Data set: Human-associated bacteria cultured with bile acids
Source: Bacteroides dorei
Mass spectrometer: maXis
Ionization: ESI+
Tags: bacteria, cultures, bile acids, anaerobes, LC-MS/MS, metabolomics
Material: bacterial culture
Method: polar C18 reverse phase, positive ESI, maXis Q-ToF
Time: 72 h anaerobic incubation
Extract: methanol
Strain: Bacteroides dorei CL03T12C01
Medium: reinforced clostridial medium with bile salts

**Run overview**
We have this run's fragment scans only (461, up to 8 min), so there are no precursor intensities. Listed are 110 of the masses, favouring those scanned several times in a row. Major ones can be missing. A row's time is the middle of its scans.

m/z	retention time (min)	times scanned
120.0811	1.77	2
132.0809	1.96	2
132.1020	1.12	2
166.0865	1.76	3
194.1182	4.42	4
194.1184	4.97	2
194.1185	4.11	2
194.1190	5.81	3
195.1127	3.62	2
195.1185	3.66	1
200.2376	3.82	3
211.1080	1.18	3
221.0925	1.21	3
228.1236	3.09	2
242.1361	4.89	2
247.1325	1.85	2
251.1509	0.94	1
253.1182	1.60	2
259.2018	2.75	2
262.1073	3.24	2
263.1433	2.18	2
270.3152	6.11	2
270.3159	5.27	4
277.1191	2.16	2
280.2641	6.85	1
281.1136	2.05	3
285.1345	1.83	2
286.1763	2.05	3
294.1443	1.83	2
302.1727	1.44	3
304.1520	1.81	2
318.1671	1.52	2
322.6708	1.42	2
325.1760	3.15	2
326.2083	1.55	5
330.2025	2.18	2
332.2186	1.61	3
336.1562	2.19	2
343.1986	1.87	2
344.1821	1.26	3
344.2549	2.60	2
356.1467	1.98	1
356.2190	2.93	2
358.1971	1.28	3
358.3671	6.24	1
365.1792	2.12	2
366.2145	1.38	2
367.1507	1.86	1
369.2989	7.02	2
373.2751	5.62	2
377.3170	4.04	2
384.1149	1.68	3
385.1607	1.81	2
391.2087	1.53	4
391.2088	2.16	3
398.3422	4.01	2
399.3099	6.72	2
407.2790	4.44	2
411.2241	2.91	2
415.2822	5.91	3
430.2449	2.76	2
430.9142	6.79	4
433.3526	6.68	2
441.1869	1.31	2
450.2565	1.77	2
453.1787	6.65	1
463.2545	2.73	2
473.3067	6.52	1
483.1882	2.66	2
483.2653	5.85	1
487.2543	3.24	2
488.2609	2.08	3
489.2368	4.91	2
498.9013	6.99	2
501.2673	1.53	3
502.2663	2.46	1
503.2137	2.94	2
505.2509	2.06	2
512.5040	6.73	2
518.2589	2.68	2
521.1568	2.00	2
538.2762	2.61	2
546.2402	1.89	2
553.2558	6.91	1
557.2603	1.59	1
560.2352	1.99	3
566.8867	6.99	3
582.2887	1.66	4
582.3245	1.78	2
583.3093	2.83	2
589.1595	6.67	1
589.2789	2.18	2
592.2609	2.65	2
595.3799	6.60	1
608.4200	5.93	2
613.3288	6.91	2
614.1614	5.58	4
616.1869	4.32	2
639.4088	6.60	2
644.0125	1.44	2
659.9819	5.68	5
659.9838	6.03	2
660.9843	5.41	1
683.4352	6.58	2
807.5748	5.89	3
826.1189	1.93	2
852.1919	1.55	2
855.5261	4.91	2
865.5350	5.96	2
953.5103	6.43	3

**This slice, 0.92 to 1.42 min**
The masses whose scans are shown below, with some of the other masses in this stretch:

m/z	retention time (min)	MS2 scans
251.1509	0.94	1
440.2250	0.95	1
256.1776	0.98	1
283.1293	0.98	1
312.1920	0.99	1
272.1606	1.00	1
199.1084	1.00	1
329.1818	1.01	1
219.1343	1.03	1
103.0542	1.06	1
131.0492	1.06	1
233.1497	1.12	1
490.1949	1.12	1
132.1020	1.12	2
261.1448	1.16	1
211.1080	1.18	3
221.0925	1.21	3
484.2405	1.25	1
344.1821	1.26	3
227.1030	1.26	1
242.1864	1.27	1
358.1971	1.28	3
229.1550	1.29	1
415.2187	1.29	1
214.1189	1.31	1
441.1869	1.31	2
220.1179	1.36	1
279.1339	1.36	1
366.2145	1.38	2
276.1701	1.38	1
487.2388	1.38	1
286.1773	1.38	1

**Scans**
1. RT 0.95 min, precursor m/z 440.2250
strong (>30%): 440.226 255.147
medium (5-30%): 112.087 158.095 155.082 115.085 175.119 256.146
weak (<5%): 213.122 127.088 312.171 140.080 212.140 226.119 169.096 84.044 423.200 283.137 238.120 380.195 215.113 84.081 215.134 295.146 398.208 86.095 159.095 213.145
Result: Likely formula C18H29N7O6 ([M+H]+, ion C18H30N7O6+). Likely class: Polypeptides.
Peak assignments: 440.226 precursor; 423.200 C18H27N6O6+ loss of NH3; 380.195 C17H26N5O5+ loss of CH4N2O; 312.171 C16H20N6O+•; 283.137 C7H19N6O6+ loss of C11H11N; 226.119 C10H16N3O3+; 215.113 C8H15N4O3+; 213.145 C8H17N6O+; 212.140 C10H18N3O2+; 175.119 C6H15N4O2+; 155.082 C7H11N2O2+; 112.087 C5H10N3+; 84.081 C5H10N+; 84.044 C4H6NO+
Possible structures for C18H29N7O6 [M+H]+ (probability): N=C(N)NCCCC(NC(=O)C1CCCN1C(=O)CNC(=O)C1CCC(=O)N1)C(=O)O (in silico): 0.16; something else: 0.84

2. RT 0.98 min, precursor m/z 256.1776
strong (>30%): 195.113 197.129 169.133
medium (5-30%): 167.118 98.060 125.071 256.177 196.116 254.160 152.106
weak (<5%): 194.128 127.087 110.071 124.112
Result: Best ion formula, uncertain: C11H22N5O2+.
Peak assignments: 256.177 precursor; 197.129 C10H17N2O2+ loss of CH5N3; 195.113 C10H15N2O2+ loss of CH7N3; 194.128 C10H16N3O+ loss of CH6N2O; 169.133 C9H17N2O+ loss of C2H5N3O; 167.118 C9H15N2O+ loss of C2H7N3O; 152.106 C9H14NO+ loss of C2H8N4O; 127.087 C6H11N2O+ loss of C5H11N3O; 125.071 C6H9N2O+ loss of C5H13N3O; 124.112 C8H14N+ loss of C3H8N4O2; 110.071 C5H8N3+ loss of C6H14N2O2; 98.060 C5H8NO+ loss of C6H14N4O
Possible structures for C11H21N5O2 [M+H]+ (probability): CC(C)C1NC(=O)C(CCCNC(=N)N)NC1=O (in silico): 0.16; something else: 0.84

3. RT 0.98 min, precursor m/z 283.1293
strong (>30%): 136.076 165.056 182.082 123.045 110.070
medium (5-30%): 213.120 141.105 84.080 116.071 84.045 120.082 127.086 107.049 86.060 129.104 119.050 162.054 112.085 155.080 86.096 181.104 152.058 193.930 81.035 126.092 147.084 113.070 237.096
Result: Likely formula C13H18N2O5 ([M+H]+, ion C13H19N2O5+). Likely class: Carboxylic acids and derivatives.
Peak assignments: 182.082 C9H12NO3+ loss of C4H7NO2; 162.054 C9H8NO2+ loss of C4H11NO3; 136.076 C8H10NO+ loss of C5H9NO4; 127.086 C6H11N2O+ loss of C7H8O4; 126.092 C7H12NO+ loss of C6H7NO4; 119.050 C8H7O+ loss of C5H12N2O4; 116.071 C5H10NO2+ loss of C8H9NO3; 113.070 C5H9N2O+ loss of C8H10O4; 107.049 C7H7O+ loss of C6H12N2O4; 86.096 C5H12N+ loss of C8H7NO5; 86.060 C4H8NO+ loss of C9H11NO4; 84.080 C5H10N+ loss of C8H9NO5; 84.045 C4H6NO+ loss of C9H13NO4
Possible structures for C13H18N2O5 [M+H]+ (probability): Thr-Tyr, CC(O)C(N)C(=O)NC(Cc1ccc(O)cc1)C(=O)O: 0.22; NC(CCO)C(=O)NC(Cc1ccc(O)cc1)C(=O)O (in silico): 0.03; something else: 0.75

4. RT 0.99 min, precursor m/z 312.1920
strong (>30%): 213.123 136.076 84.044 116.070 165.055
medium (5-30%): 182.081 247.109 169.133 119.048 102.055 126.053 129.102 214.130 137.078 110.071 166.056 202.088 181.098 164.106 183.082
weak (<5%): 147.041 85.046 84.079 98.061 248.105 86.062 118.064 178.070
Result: Best ion formula, uncertain: C15H26N3O4+. Likely class: Carboxylic acids and derivatives.
Peak assignments: 213.123 C10H17N2O3+ loss of C5H9NO; 182.081 C9H12NO3+ loss of C6H14N2O; 181.098 C9H13N2O2+ loss of C6H13NO2; 169.133 C9H17N2O+ loss of C6H9NO3; 165.055 C9H9O3+ loss of C6H17N3O; 164.106 C10H14NO+ loss of C5H12N2O3; 136.076 C8H10NO+ loss of C7H16N2O3; 129.102 C6H13N2O+ loss of C9H13NO3; 119.048 C6H5N3+•; 116.070 C5H10NO2+ loss of C10H16N2O2; 110.071 C5H8N3+; 102.055 C4H8NO2+; 84.044 C4H6NO+

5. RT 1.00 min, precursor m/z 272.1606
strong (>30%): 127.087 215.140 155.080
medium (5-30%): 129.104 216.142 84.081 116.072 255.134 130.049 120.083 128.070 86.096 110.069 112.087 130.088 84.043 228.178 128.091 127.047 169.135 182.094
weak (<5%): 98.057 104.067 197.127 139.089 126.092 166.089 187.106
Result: The ion is C12H22N3O4+. This scan alone may not settle the call.
Peak assignments: 255.134 C12H19N2O4+ loss of NH3; 215.140 C10H19N2O3+ loss of C2H3NO; 197.127 C10H17N2O2+ loss of C2H5NO2; 130.049 C5H8NO3+ loss of C7H14N2O; 128.070 C6H10NO2+ loss of C6H12N2O2; 127.087 C6H11N2O+ loss of C6H11NO3; 126.092 C7H12NO+ loss of C5H10N2O3; 112.087 C5H10N3+ loss of C7H12O4; 86.096 C5H12N+ loss of C7H10N2O4; 84.081 C5H10N+ loss of C7H12N2O4
Possible structures for C12H21N3O4 [M+H]+ (probability): Gly-Pro-Val, CC(C)C(NC(=O)C1CCCN1C(=O)CN)C(=O)O: 0.20; something else: 0.80

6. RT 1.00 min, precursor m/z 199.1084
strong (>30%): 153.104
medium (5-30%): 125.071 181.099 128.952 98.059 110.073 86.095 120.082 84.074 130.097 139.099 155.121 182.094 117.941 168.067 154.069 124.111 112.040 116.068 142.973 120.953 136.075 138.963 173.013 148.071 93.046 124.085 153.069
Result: Best ion formula, uncertain: C9H15N2O3+.

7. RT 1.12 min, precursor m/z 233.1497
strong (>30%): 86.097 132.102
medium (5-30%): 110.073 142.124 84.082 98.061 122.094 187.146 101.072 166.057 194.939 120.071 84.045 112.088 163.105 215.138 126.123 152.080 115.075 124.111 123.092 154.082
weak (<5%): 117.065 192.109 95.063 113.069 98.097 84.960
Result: Likely formula C10H20N2O4 ([M+H]+, ion C10H21N2O4+).
Peak assignments: 215.138 C10H19N2O3+ loss of H2O; 132.102 C6H14NO2+ loss of C4H7NO2; 124.111 C8H14N+ loss of C2H7NO4; 123.092 C7H11N2+; 117.065 C4H9N2O2+ loss of C6H12O2; 115.075 C6H11O2+ loss of C4H10N2O2; 98.097 C6H12N+ loss of C4H9NO4; 98.061 C5H8NO+ loss of C5H13NO3; 86.097 C5H12N+ loss of C5H9NO4; 84.045 C4H6NO+ loss of C6H15NO3

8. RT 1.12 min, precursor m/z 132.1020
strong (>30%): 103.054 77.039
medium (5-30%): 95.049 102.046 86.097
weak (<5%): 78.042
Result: Best ion formula, uncertain: C6H14NO2+. Much of the strong signal is not assigned to this ion.

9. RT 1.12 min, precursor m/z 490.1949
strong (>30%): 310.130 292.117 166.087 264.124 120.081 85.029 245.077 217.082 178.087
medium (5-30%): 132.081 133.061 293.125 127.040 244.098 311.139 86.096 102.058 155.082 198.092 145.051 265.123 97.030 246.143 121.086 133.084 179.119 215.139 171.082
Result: Best ion formula, uncertain: C21H32NO12+. This scan alone may not settle the call.
Peak assignments: 310.130 C15H20NO6+ loss of C6H12O6; 293.125 C15H19NO5+•; 292.117 C15H18NO5+ loss of C6H14O7; 265.123 C18H17O2+; 264.124 C14H18NO4+; 244.098 C14H14NO3+; 198.092 C13H12NO+; 178.087 C10H12NO2+; 166.087 C9H12NO2+; 127.040 C6H7O3+; 85.029 C4H5O2+

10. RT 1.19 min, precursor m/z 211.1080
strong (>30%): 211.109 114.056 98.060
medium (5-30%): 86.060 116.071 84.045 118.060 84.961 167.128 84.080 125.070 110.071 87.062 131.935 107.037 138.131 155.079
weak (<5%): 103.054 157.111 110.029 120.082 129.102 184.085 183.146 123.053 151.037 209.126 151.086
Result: [M+H]+ of C10H14N2O3; a weak lead is Cyclic-Pro-hyp, O=C1C2CC(O)CN2C(=O)C2CCCN12 or something close to it.
Peak assignments: 211.109 precursor; 151.086 C8H11N2O+ loss of C2H4O2; 129.102 C6H13N2O+ loss of C4H2O2; 116.071 C5H10NO2+ loss of C5H5NO; 114.056 C5H8NO2+ loss of C5H7NO; 103.054 C8H7+ loss of C2H8N2O3; 98.060 C5H8NO+ loss of C5H7NO2; 86.060 C4H8NO+ loss of C6H7NO2; 84.080 C5H10N+ loss of C5H5NO3; 84.045 C4H6NO+ loss of C6H9NO2

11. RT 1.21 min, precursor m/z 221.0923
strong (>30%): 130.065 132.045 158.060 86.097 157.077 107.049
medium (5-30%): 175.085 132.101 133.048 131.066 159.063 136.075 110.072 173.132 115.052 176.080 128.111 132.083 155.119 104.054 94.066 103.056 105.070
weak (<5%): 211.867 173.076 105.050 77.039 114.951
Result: Likely formula C11H12N2O3 ([M+H]+, ion C11H13N2O3+). Likely class: Indoles and derivatives. This scan alone may not settle the call.
Peak assignments: 158.060 C10H8NO+ loss of CH5NO2; 136.075 C8H10NO+ loss of C3H3NO2; 132.045 C8H6NO+ loss of C3H7NO2; 130.065 C9H8N+ loss of C2H5NO3; 107.049 C7H7O+ loss of C4H6N2O2; 105.070 C8H9+ loss of C3H4N2O3; 94.066 C6H8N+ loss of C5H5NO3; 77.039 C6H5+ loss of C5H8N2O3
Possible structures for C11H12N2O3 [M+H]+ (probability): Oxindolylalanine, NC(CC1C(=O)Nc2ccccc21)C(=O)O: 0.35; 2-amino-3-(3-hydroxyindol-3-yl)propanoic acid, NC(CC1(O)C=Nc2ccccc21)C(=O)O: 0.05; 2-(3-amino-2-oxo-3,4-dihydro-1H-quinolin-4-yl)acetic acid, NC1C(=O)Nc2ccccc2C1CC(=O)O: 0.04; something else: 0.56

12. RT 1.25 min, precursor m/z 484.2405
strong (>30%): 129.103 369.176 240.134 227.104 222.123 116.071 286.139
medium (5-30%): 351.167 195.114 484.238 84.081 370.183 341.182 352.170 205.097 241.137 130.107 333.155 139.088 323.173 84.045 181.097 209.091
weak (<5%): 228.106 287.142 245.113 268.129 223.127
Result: Likely formula C21H33N5O8 ([M+H]+, ion C21H34N5O8+).
Peak assignments: 484.238 precursor; 370.183 C16H26N4O6+•; 369.176 C16H25N4O6+ loss of C5H9NO2; 351.167 C16H23N4O5+ loss of C5H11NO3; 341.182 C15H25N4O5+ loss of C6H9NO3; 286.139 C12H20N3O5+ loss of C9H14N2O3; 268.129 C12H18N3O4+; 245.113 C10H17N2O5+; 240.134 C11H18N3O3+; 227.104 C10H15N2O4+; 222.123 C11H16N3O2+; 209.091 C10H13N2O3+; 205.097 C11H13N2O2+; 195.114 C10H15N2O2+; 181.097 C9H13N2O2+; 139.088 C7H11N2O+; 129.103 C6H13N2O+; 116.071 C5H10NO2+; 84.081 C5H10N+; 84.045 C4H6NO+
Possible structures (probability): NCCCCC(NC(=O)C1CCC(=O)N1)C(=O)NC(CCC(=O)O)C(=O)N1CCCC1C(=O)O as [M+H]+ (in silico): 0.07; NCCCCC(NC(=O)C(N)CCC(=O)O)C(=O)NC(CCC(=O)O)C(=O)N1CCCC1C(=O)O as [M+H-H2O]+ (in silico): 0.05; something else: 0.88

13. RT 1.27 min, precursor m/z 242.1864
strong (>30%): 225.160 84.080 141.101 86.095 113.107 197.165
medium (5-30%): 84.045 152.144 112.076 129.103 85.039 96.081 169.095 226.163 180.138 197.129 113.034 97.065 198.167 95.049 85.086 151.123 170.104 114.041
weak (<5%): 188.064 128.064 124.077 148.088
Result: Likely formula C12H23N3O2 ([M+H]+, ion C12H24N3O2+).
Peak assignments: 225.160 C12H21N2O2+ loss of NH3; 197.165 C11H21N2O+ loss of CH3NO; 197.129 C10H17N2O2+ loss of C2H7N; 180.138 C11H18NO+ loss of CH6N2O; 152.144 C10H18N+ loss of C2H6N2O2; 151.123 C9H15N2+ loss of C3H9NO2; 129.103 C6H13N2O+ loss of C6H11NO; 113.107 C6H13N2+ loss of C6H11NO2; 113.034 C4H5N2O2+ loss of C8H19N; 112.076 C6H10NO+ loss of C6H14N2O; 97.065 C6H9O+ loss of C6H15N3O; 96.081 C6H10N+ loss of C6H14N2O2; 95.049 C6H7O+ loss of C6H17N3O; 86.095 C5H12N+ loss of C7H12N2O2; 85.039 C3H5N2O+ loss of C9H19NO; 84.080 C5H10N+ loss of C7H14N2O2; 84.045 C4H6NO+ loss of C8H18N2O
Possible structures for C12H23N3O2 [M+H]+ (probability): 3-(4-aminobutyl)-6-(2-methylpropyl)piperazine-2,5-dione, CC(C)CC1NC(=O)C(CCCCN)NC1=O: 0.40; 3-(4-aminobutyl)-6-[(2S)-butan-2-yl]piperazine-2,5-dione, CCC(C)C1NC(=O)C(CCCCN)NC1=O (in silico): 0.10; something else: 0.50

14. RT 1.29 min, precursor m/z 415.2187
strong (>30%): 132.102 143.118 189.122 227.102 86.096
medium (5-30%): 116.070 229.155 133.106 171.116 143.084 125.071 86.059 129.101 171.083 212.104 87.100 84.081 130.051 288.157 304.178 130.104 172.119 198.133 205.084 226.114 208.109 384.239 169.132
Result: Likely formula C18H30N4O7 ([M+H]+, ion C18H31N4O7+).
Peak assignments: 229.155 C11H21N2O3+ loss of C7H10N2O4; 227.102 C10H15N2O4+ loss of C8H16N2O3; 212.104 C9H14N3O3+; 208.109 C10H14N3O2+; 189.122 C8H17N2O3+; 171.116 C13H15+; 143.118 C7H15N2O+; 132.102 C6H14NO2+; 129.101 C6H13N2O+; 125.071 C6H9N2O+; 116.070 C5H10NO2+; 86.096 C5H12N+; 86.059 C4H8NO+; 84.081 C5H10N+

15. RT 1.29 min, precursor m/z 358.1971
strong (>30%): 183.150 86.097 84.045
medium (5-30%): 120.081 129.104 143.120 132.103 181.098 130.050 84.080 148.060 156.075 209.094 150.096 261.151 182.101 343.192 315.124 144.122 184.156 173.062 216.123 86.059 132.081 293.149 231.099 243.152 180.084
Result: Best ion formula, uncertain: C16H28N3O6+.
Peak assignments: 293.149 C15H21N2O4+; 231.099 C9H15N2O5+ loss of C7H13NO; 216.123 C10H18NO4+ loss of C6H10N2O2; 209.094 C13H11N3+•; 183.150 C10H19N2O+ loss of C6H9NO5; 181.098 C9H13N2O2+ loss of C7H15NO4; 148.060 C5H10NO4+; 132.081 C9H10N+; 130.050 C5H8NO3+; 120.081 C8H10N+; 86.097 C5H12N+; 84.080 C5H10N+; 84.045 C4H6NO+
Possible structures for C16H27N3O6 [M+H]+ (probability): Pro-Ile-Glu, CCC(C)C(NC(=O)C1CCCN1)C(=O)NC(CCC(=O)O)C(=O)O: 0.32; Leu-Pro-Glu, CC(C)CC(N)C(=O)N1CCCC1C(=O)NC(CCC(=O)O)C(=O)O: 0.07; something else: 0.61

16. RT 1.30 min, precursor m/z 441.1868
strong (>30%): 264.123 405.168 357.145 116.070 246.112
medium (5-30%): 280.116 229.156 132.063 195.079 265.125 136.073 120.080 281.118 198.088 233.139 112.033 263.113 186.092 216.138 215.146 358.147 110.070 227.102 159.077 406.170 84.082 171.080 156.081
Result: Likely formula C20H28N2O9 ([M+H]+, ion C20H29N2O9+). Likely class: Carboxylic acids and derivatives. This scan alone may not settle the call.
Peak assignments: 357.145 C19H21N2O5+; 281.118 C18H17O3+; 264.123 C14H18NO4+ loss of C6H11NO5; 263.113 C11H19O7+ loss of C9H10N2O2; 246.112 C14H16NO3+ loss of C6H13NO6; 233.139 C11H21O5+; 229.156 C11H21N2O3+; 227.102 C10H15N2O4+; 216.138 C14H18NO+; 198.088 C10H14O4+•; 186.092 C12H12NO+; 171.080 C12H11O+; 156.081 C11H10N+; 120.080 C8H10N+
Possible structures for C20H28N2O9 [M+H]+ (probability): O=C(CNC(Cc1ccc(O)cc1)C(=O)N1CCCC1C(=O)O)C(O)C(O)C(O)CO (in silico): 0.06; O=C(O)C1CCCN1C(=O)C(Cc1ccc(O)cc1)NCC1(O)OC(CO)C(O)C1O (in silico): 0.05; something else: 0.89

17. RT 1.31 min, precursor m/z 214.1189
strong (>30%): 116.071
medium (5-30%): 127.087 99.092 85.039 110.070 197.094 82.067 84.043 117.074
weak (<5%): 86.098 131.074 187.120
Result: Likely formula C9H15N3O3 ([M+H]+, ion C9H16N3O3+). Likely class: Carboxylic acids and derivatives.
Peak assignments: 127.087 C6H11N2O+ loss of C3H5NO2; 116.071 C5H10NO2+ loss of C4H6N2O; 99.092 C5H11N2+ loss of C4H5NO3; 85.039 C3H5N2O+ loss of C6H11NO2; 84.043 C4H6NO+ loss of C5H10N2O2

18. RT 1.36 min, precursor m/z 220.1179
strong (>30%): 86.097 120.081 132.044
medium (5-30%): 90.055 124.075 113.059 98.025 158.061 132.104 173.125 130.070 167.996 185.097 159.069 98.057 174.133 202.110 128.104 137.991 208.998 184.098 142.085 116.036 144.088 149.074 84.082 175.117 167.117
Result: Tentatively pantothenic acid, CC(C)(CO)C(O)C(=O)NCCC(=O)O (C9H17NO5, [M+H]+).
Peak assignments: 142.085 C7H12NO2+ loss of C2H6O3; 132.044 C8H6NO+; 124.075 C7H10NO+; 120.081 C8H10N+; 113.059 C6H9O2+ loss of C3H9NO3; 90.055 C3H8NO2+ loss of C6H10O3; 86.097 C5H12N+ loss of C4H6O5; 84.082 C5H10N+ loss of C4H8O5
Possible structures for C9H17NO5 [M+H]+ (probability): pantothenic acid, CC(C)(CO)C(O)C(=O)NCCC(=O)O: 0.56; Hyacinthacine c4, CC1C(O)C(O)C2C(O)C(O)C(CO)N12: 0.08; something else: 0.36

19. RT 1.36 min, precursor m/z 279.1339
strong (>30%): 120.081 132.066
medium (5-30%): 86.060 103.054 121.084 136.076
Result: Likely formula C14H18N2O4 ([M+H]+, ion C14H19N2O4+). Likely class: Carboxylic acids and derivatives. This scan alone may not settle the call.
Peak assignments: 136.076 C8H10NO+ loss of C6H9NO3; 132.066 C5H10NO3+ loss of C9H9NO; 120.081 C8H10N+ loss of C6H9NO4; 103.054 C8H7+ loss of C6H12N2O4; 86.060 C4H8NO+ loss of C10H11NO3
Possible structures for C14H18N2O4 [M+H]+ (probability): tyrosyl-proline, NC(Cc1ccc(O)cc1)C(=O)N1CCCC1C(=O)O: 0.11; C=CCC(NC(=O)C(N)Cc1ccc(O)cc1)C(=O)O: 0.05; something else: 0.84

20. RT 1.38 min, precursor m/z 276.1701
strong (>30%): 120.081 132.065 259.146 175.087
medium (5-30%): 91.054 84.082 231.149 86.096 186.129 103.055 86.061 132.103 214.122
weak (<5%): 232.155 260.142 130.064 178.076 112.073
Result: Likely formula C15H21N3O2 ([M+H]+, ion C15H22N3O2+). This scan alone may not settle the call.
Peak assignments: 231.149 C14H19N2O+ loss of CH3NO; 214.122 C14H16NO+ loss of CH6N2O; 175.087 C10H11N2O+ loss of C5H11NO; 130.064 C9H8N+ loss of C6H14N2O2; 120.081 C8H10N+ loss of C7H12N2O2; 103.055 C8H7+ loss of C7H15N3O2; 91.054 C7H7+ loss of C8H15N3O2; 86.096 C5H12N+ loss of C10H10N2O2; 86.061 C4H8NO+ loss of C11H14N2O; 84.082 C5H10N+ loss of C10H12N2O2
Possible structures for C15H21N3O2 [M+H]+ (probability): 3-(4-aminobutyl)-6-benzylpiperazine-2,5-dione, NCCCCC1NC(=O)C(Cc2ccccc2)NC1=O: 0.16; something else: 0.84

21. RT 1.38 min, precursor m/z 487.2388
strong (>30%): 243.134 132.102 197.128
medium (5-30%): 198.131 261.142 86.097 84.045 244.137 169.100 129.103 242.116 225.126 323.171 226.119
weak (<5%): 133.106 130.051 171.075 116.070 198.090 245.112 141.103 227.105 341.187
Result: Likely formula C21H34N4O9 ([M+H]+, ion C21H35N4O9+).
Peak assignments: 341.187 C20H25N2O3+; 245.112 C10H17N2O5+; 243.134 C11H19N2O4+; 226.119 C10H16N3O3+; 225.126 C16H17O+; 197.128 C10H17N2O2+; 141.103 C7H13N2O+; 132.102 C6H14NO2+; 116.070 C5H10NO2+; 86.097 C5H12N+; 84.045 C4H6NO+

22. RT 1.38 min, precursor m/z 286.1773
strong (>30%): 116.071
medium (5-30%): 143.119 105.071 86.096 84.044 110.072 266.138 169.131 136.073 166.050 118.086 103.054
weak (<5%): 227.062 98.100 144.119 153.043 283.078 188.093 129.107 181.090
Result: Likely formula C13H23N3O4 ([M+H]+, ion C13H24N3O4+). Likely class: Carboxylic acids and derivatives.
Peak assignments: 188.093 C8H14NO4+ loss of C5H10N2; 143.119 C7H15N2O+ loss of C6H9NO3; 118.086 C5H12NO2+ loss of C8H12N2O2; 116.071 C5H10NO2+ loss of C8H14N2O2; 110.072 C5H8N3+ loss of C8H16O4; 105.071 C8H9+ loss of C5H15N3O4; 103.054 C8H7+; 86.096 C5H12N+; 84.044 C4H6NO+
Possible structures for C13H23N3O4 [M+H]+ (probability): CC(C)CC(N)C(=O)NCC(=O)N1CCCC1C(=O)O: 0.22; Gly-Leu-Pro, CC(C)CC(NC(=O)CN)C(=O)N1CCCC1C(=O)O: 0.11; Gly-Ile-Pro, CCC(C)C(NC(=O)CN)C(=O)N1CCCC1C(=O)O: 0.09; Ile-Gly-Pro, CCC(C)C(N)C(=O)NCC(=O)N1CCCC1C(=O)O: 0.07; Val-Ala-Pro, CC(NC(=O)C(N)C(C)C)C(=O)N1CCCC1C(=O)O: 0.06; something else: 0.45

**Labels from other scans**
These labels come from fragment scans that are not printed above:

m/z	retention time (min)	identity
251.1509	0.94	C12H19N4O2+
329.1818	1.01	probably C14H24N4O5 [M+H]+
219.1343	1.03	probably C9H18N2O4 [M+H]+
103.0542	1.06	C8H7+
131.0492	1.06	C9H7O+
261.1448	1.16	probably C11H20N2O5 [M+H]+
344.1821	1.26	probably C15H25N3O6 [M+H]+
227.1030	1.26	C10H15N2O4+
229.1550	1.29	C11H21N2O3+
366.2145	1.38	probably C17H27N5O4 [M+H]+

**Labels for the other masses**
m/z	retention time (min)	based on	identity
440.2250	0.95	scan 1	probably C18H29N7O6 [M+H]+
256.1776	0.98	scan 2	tentatively C11H22N5O2+
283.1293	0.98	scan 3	probably C13H18N2O5 [M+H]+
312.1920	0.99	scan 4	tentatively C15H26N3O4+
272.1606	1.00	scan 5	probably C12H22N3O4+
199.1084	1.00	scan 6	tentatively C9H15N2O3+
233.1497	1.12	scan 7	probably C10H20N2O4 [M+H]+
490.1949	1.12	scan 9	tentatively C21H32NO12+
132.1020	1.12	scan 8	tentatively C6H14NO2+ (the spectrum may be mixed)
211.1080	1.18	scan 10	tentatively Cyclic-Pro-hyp or an isomer, C10H14N2O3 [M+H]+
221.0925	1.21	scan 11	probably C11H12N2O3 [M+H]+
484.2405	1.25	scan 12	probably C21H33N5O8 [M+H]+
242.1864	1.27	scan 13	probably C12H23N3O2 [M+H]+
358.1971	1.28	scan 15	tentatively C16H28N3O6+
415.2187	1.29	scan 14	probably C18H30N4O7 [M+H]+
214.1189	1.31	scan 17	probably C9H15N3O3 [M+H]+
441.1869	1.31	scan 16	probably C20H28N2O9 [M+H]+
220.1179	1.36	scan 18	tentatively pantothenic acid, C9H17NO5 [M+H]+
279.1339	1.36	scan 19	probably C14H18N2O4 [M+H]+
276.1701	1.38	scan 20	probably C15H21N3O2 [M+H]+
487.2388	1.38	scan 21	probably C21H34N4O9 [M+H]+
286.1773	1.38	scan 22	probably C13H23N3O4 [M+H]+